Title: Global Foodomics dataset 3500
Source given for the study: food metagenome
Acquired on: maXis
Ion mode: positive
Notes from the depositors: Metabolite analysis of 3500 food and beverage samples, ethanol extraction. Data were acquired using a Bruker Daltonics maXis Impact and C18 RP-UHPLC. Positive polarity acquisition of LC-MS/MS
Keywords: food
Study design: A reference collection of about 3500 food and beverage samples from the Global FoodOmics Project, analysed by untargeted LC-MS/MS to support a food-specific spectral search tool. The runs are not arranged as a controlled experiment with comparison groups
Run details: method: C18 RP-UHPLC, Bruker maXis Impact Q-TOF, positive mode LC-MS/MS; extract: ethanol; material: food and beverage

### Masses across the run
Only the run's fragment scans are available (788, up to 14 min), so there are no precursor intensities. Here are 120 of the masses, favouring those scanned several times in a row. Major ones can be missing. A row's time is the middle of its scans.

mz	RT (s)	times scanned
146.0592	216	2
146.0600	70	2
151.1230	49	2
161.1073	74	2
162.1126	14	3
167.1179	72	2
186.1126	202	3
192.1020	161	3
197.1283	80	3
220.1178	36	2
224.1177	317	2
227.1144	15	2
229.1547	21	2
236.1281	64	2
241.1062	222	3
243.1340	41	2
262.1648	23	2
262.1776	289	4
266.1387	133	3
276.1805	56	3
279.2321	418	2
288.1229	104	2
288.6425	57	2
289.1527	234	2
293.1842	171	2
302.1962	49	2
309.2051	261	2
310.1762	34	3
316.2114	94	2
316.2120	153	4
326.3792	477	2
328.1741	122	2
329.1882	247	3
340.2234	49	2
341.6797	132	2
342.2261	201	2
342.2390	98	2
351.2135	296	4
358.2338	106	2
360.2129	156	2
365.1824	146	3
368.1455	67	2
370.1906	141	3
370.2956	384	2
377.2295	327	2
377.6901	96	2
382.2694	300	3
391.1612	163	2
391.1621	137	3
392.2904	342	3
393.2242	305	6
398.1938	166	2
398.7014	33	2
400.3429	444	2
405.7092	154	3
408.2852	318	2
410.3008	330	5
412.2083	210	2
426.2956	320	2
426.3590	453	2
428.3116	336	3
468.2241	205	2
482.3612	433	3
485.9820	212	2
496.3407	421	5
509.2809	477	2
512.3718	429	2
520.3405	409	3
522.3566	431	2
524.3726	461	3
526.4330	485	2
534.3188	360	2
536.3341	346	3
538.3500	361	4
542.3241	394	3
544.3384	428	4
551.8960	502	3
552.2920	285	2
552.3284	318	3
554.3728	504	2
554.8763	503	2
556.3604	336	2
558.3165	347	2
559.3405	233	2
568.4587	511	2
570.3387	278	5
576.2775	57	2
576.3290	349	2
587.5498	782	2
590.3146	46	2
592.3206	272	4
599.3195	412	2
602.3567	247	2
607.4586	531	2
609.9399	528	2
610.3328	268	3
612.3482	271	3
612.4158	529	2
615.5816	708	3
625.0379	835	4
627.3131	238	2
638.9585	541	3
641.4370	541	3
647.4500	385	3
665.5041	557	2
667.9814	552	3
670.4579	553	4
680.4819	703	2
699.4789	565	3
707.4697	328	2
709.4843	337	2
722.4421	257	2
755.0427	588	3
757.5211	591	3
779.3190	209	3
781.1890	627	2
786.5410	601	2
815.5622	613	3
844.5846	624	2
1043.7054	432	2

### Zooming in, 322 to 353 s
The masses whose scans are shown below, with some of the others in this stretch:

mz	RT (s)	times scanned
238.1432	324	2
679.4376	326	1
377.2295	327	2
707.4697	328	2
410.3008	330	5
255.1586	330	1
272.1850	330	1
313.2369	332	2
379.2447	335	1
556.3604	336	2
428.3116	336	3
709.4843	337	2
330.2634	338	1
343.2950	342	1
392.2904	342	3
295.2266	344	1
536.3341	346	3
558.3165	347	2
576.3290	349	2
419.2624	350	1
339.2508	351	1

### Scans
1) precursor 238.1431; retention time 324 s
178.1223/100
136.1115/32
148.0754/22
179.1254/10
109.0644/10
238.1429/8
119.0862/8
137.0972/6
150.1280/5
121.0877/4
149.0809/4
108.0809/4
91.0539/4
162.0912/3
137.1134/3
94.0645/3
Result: Likely formula C13H19NO3 ([M+H]+, ion C13H20NO3+). Estimated probability 0.88.
Assigned peaks: m/z 238.1429 precursor | m/z 178.1223 C11H16NO+ (C2H4O2 lost) | m/z 150.1280 C10H16N+ (C3H4O3 lost) | m/z 148.0754 C9H10NO+ (C4H10O2 lost) | m/z 137.0972 C9H13O+ | m/z 136.1115 C9H14N+ | m/z 119.0862 C9H11+ | m/z 109.0644 C7H9O+

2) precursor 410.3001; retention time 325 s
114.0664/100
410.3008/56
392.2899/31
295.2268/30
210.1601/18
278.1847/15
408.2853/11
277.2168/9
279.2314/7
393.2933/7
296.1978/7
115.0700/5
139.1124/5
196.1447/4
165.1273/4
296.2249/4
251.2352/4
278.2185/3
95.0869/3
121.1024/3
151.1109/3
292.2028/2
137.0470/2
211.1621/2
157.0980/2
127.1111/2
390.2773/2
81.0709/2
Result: Likely formula C22H39N3O4 ([M+H]+, ion C22H40N3O4+). Estimated probability 0.76.
Assigned peaks: m/z 410.3008 precursor | m/z 392.2899 C22H38N3O3+ (H2O lost) | m/z 296.1978 C15H26N3O3+ | m/z 295.2268 C18H31O3+ | m/z 277.2168 C18H29O2+ | m/z 210.1601 C11H20N3O+ | m/z 196.1447 C10H18N3O+ | m/z 165.1273 C11H17O+ | m/z 139.1124 C9H15O+ | m/z 114.0664 C4H8N3O+

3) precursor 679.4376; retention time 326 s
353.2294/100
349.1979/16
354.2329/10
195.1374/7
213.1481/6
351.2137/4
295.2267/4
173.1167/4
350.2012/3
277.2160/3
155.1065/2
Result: Best ion formula, uncertain: C36H64NaO10+. Estimated probability 0.60.
Assigned peaks: m/z 195.1374 C12H19O2+

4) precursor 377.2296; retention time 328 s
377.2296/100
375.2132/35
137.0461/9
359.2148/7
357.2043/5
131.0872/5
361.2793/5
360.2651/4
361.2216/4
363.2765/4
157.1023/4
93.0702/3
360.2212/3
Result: Fragments with one fitting formula: 157.1023 C12H13+, 93.0702 C7H9+. No formula scored well. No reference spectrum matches.

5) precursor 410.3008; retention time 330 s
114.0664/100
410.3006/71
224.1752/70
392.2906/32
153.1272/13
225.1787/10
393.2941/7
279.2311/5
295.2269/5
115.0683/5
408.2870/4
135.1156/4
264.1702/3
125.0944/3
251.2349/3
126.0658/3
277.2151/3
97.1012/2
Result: Likely formula C22H39N3O4 ([M+H]+, ion C22H40N3O4+). A better scan would help confirm this. Estimated probability 0.72.
Assigned peaks: m/z 410.3006 precursor | m/z 392.2906 C22H38N3O3+ (H2O lost) | m/z 295.2269 C18H31O3+ | m/z 224.1752 C12H22N3O+ | m/z 153.1272 C10H17O+ | m/z 114.0664 C4H8N3O+

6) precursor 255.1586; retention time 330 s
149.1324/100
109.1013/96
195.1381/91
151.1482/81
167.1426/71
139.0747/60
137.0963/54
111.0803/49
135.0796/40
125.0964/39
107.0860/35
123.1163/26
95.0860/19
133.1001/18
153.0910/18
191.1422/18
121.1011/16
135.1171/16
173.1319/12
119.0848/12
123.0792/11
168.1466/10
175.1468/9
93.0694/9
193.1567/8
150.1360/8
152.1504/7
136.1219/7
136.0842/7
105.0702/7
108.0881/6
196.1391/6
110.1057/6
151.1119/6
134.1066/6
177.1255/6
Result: Ion formula C14H23O4+; adduct and structure open. Estimated probability 1.00.
Assigned peaks: m/z 195.1381 C12H19O2+ (C2H4O2 lost) | m/z 167.1426 C11H19O+ (C3H4O3 lost) | m/z 153.0910 C9H13O2+ | m/z 151.1482 C11H19+ | m/z 151.1119 C10H15O+ | m/z 149.1324 C11H17+ | m/z 137.0963 C9H13O+ | m/z 135.1171 C10H15+ | m/z 125.0964 C8H13O+ | m/z 123.1163 C9H15+ | m/z 121.1011 C9H13+ | m/z 111.0803 C7H11O+ | m/z 109.1013 C8H13+ | m/z 107.0860 C8H11+ | m/z 105.0702 C8H9+ | m/z 95.0860 C7H11+ | m/z 93.0694 C7H9+

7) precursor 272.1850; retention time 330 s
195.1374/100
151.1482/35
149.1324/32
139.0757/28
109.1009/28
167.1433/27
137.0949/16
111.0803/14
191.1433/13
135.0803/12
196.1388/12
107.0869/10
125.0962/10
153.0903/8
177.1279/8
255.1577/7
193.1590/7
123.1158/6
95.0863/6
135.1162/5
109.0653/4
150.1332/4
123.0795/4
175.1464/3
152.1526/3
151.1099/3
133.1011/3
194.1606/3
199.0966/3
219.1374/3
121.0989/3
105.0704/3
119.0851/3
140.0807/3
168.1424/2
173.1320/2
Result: Likely formula C14H22O4 ([M+NH4]+, ion C14H26NO4+). Estimated probability 0.97.
Assigned peaks: m/z 195.1374 C12H19O2+ (C2H7NO2 lost) | m/z 193.1590 C13H21O+ (CH5NO3 lost) | m/z 191.1433 C13H19O+ | m/z 177.1279 C12H17O+ | m/z 167.1433 C11H19O+ | m/z 151.1482 C11H19+ | m/z 149.1324 C11H17+ | m/z 139.0757 C8H11O2+ | m/z 135.0803 C9H11O+ | m/z 125.0962 C8H13O+ | m/z 111.0803 C7H11O+ | m/z 109.1009 C8H13+ | m/z 95.0863 C7H11+

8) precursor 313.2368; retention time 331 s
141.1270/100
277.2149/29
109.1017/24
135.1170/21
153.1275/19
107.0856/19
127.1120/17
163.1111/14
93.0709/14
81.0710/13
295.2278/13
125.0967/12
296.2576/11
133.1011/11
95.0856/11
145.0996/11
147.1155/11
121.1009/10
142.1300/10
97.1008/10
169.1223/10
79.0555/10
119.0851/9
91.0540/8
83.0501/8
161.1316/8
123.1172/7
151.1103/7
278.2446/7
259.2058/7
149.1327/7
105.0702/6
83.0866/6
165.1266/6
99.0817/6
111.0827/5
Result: Ion formula C18H33O4+; adduct and structure open. Estimated probability 1.00.
Assigned peaks: m/z 295.2278 C18H31O3+ (H2O lost) | m/z 259.2058 C18H27O+ (3 H2O lost) | m/z 169.1223 C10H17O2+ | m/z 153.1275 C10H17O+ | m/z 149.1327 C11H17+ | m/z 141.1270 C9H17O+ | m/z 135.1170 C10H15+ | m/z 133.1011 C10H13+ | m/z 127.1120 C8H15O+ | m/z 125.0967 C8H13O+ | m/z 123.1172 C9H15+ | m/z 121.1009 C9H13+ | m/z 119.0851 C9H11+ | m/z 109.1017 C8H13+ | m/z 107.0856 C8H11+ | m/z 105.0702 C8H9+ | m/z 99.0817 C6H11O+ | m/z 97.1008 C7H13+ | m/z 95.0856 C7H11+ | m/z 93.0709 C7H9+ | m/z 91.0540 C7H7+ | m/z 83.0866 C6H11+ | m/z 83.0501 C5H7O+ | m/z 81.0710 C6H9+

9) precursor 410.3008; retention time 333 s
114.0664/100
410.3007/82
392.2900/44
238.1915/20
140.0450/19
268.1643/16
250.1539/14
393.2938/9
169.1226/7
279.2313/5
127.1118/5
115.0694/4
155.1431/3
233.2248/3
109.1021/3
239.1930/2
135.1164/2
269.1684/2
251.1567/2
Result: Best ion formula, uncertain: C22H40N3O4+. A better scan would help confirm this. Estimated probability 0.87.
Assigned peaks: m/z 410.3007 precursor | m/z 392.2900 C22H38N3O3+ (H2O lost) | m/z 238.1915 C13H24N3O+ | m/z 169.1226 C10H17O2+ | m/z 140.0450 C5H6N3O2+ | m/z 127.1118 C8H15O+ | m/z 114.0664 C4H8N3O+

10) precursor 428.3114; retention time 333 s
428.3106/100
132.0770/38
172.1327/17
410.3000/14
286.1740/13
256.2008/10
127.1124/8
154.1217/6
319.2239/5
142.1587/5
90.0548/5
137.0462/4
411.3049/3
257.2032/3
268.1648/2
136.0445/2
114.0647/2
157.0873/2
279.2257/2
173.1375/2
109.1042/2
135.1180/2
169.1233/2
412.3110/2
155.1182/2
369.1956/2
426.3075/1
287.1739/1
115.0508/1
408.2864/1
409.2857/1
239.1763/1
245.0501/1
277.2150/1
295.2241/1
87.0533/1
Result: Precursor loses H2O to 410.3000. Fragments with one fitting formula: 157.0873 C8H13O3+, 142.1587 C9H20N+, 127.1124 C8H15O+, 90.0548 C3H8NO2+. No formula scored well. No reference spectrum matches.

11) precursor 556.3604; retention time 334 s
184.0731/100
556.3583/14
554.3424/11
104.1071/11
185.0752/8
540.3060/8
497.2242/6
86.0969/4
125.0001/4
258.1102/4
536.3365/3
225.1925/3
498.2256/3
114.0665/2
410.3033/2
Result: A weak lead: LPC 18:0;O2, C26H54NO9P, [M+H]+. Estimated probability 0.74.
Assigned peaks: m/z 556.3583 precursor | m/z 184.0731 C5H15NO4P+ | m/z 104.1071 C5H14NO+ | m/z 86.0969 C5H12N+

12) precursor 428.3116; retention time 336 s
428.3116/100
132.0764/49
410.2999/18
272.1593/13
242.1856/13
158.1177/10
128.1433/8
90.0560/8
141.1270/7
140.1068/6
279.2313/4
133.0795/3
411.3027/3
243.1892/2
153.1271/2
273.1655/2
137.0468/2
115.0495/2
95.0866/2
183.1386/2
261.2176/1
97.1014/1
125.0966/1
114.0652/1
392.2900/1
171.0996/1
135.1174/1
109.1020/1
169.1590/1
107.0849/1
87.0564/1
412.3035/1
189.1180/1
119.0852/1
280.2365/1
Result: Fragments with one fitting formula: 128.1433 C8H18N+, 90.0560 C3H8NO2+. No formula scored well. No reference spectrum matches.

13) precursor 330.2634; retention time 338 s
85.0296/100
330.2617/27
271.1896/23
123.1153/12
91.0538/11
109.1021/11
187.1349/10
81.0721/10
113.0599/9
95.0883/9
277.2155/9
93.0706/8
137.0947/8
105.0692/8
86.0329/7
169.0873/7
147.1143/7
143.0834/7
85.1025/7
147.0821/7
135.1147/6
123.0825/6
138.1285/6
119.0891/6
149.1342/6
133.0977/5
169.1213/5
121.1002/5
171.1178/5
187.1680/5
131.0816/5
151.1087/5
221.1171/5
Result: Ion formula C18H36NO4+; adduct and structure open. Estimated probability 0.97. Class: Fatty Acyls.
Assigned peaks: m/z 330.2617 precursor | m/z 277.2155 C18H29O2+ (2 H2O + NH3 lost) | m/z 271.1896 C15H27O4+ (C3H9N lost) | m/z 171.1178 C13H15+ | m/z 169.0873 C9H13O3+ | m/z 138.1285 C9H16N+ | m/z 113.0599 C6H9O2+ | m/z 109.1021 C8H13+ | m/z 105.0692 C8H9+ | m/z 93.0706 C7H9+ | m/z 91.0538 C7H7+ | m/z 85.0296 C4H5O2+

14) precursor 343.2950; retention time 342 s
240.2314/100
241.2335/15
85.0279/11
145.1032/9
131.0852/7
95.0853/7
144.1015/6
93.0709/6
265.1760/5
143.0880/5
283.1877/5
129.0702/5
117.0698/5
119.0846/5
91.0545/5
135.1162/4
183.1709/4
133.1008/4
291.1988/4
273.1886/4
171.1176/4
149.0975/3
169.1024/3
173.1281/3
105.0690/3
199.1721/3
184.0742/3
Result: Best ion formula, uncertain: C19H39N2O3+. Estimated probability 0.89.
Assigned peaks: m/z 240.2314 C15H30NO+ | m/z 144.1015 C7H14NO2+ | m/z 133.1008 C10H13+ | m/z 131.0852 C10H11+ | m/z 129.0702 C10H9+ | m/z 117.0698 C9H9+ | m/z 95.0853 C7H11+ | m/z 93.0709 C7H9+ | m/z 91.0545 C7H7+ | m/z 85.0279 C4H5O2+

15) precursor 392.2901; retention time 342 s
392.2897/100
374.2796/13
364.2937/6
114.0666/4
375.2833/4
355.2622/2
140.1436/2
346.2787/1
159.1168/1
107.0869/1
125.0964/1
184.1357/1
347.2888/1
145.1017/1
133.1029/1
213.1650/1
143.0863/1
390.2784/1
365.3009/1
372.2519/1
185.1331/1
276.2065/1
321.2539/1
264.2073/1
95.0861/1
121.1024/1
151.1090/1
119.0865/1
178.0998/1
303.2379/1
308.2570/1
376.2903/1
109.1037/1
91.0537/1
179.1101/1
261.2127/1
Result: Ion formula C22H38N3O3+; adduct and structure open. Estimated probability 0.98.
Assigned peaks: m/z 392.2897 precursor | m/z 374.2796 C22H36N3O2+ (H2O lost) | m/z 355.2622 C22H33N3O+• | m/z 321.2539 C19H33N2O2+ (C3H5NO lost) | m/z 276.2065 C16H26N3O+ | m/z 264.2073 C15H26N3O+ | m/z 213.1650 C16H21+ | m/z 185.1331 C14H17+ | m/z 159.1168 C12H15+ | m/z 151.1090 C5H15N2O3+ | m/z 145.1017 C11H13+ | m/z 143.0863 C11H11+ | m/z 140.1436 C9H18N+ | m/z 125.0964 C8H13O+ | m/z 121.1024 C9H13+ | m/z 119.0865 C9H11+ | m/z 114.0666 C4H8N3O+ | m/z 95.0861 C7H11+ | m/z 91.0537 C7H7+
Possible structures for C22H37N3O3 [M+H]+ (probability): CCCCCC1N=C2NC(CCCCCCCO)CC3CCC(=C1C(=O)O)N23 (in silico): 0.07 | something else: 0.93

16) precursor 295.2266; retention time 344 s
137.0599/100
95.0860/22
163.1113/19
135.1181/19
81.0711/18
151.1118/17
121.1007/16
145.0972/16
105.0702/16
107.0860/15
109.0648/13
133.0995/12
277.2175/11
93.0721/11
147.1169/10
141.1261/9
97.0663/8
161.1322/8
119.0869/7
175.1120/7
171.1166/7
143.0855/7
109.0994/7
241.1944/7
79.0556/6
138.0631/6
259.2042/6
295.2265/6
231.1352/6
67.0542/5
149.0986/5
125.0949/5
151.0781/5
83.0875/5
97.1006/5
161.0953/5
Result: Ion formula C18H31O3+; adduct and structure open. Estimated probability 1.00.
Assigned peaks: m/z 295.2265 precursor | m/z 277.2175 C18H29O2+ (H2O lost) | m/z 241.1944 C18H25+ (3 H2O lost) | m/z 163.1113 C11H15O+ | m/z 161.1322 C12H17+ | m/z 151.1118 C10H15O+ | m/z 147.1169 C11H15+ | m/z 143.0855 C11H11+ | m/z 137.0599 C8H9O2+ | m/z 135.1181 C10H15+ | m/z 121.1007 C9H13+ | m/z 109.0648 C7H9O+ | m/z 107.0860 C8H11+ | m/z 105.0702 C8H9+ | m/z 97.1006 C7H13+ | m/z 95.0860 C7H11+ | m/z 81.0711 C6H9+ | m/z 67.0542 C5H7+

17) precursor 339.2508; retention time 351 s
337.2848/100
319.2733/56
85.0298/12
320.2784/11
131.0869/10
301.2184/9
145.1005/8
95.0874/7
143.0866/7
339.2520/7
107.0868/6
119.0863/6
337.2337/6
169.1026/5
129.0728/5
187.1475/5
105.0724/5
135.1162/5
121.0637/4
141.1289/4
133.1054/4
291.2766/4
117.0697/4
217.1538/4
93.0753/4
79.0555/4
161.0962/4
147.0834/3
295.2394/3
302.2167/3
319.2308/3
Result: Fragments with one fitting formula: 131.0869 C10H11+, 119.0863 C9H11+, 107.0868 C8H11+. No formula scored well. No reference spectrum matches.

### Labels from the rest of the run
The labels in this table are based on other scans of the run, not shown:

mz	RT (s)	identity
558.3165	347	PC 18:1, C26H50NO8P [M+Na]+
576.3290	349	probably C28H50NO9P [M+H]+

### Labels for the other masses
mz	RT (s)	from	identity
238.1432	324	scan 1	probably C13H19NO3 [M+H]+
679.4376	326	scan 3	tentatively C36H64NaO10+
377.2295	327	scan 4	not assigned
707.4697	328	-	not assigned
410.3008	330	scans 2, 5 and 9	probably C22H39N3O4 [M+H]+
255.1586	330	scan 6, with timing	probably [M+H]+ of the molecule that gives 272.1850 (C14H22O4)
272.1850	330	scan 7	probably C14H22O4 [M+NH4]+
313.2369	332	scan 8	C18H33O4+
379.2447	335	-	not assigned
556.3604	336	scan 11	tentatively LPC 18:0;O2, C26H54NO9P [M+H]+
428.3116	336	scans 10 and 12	not assigned
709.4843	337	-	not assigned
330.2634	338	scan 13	C18H36NO4+
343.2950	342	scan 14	tentatively C19H39N2O3+
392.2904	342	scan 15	C22H38N3O3+
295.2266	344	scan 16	C18H31O3+
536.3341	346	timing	probably [M+H]+ of the molecule that gives 558.3165 (PC 18:1)
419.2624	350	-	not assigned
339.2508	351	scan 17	not assigned

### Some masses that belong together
- At 330 s, 2 masses probably come from one molecule, C14H22O4: 272.1850 [M+NH4]+ and 255.1586 [M+H]+.
- At 347 s, 2 masses probably come from one molecule, PC 18:1 (C26H50NO8P): 558.3165 [M+Na]+ and 536.3341 [M+H]+.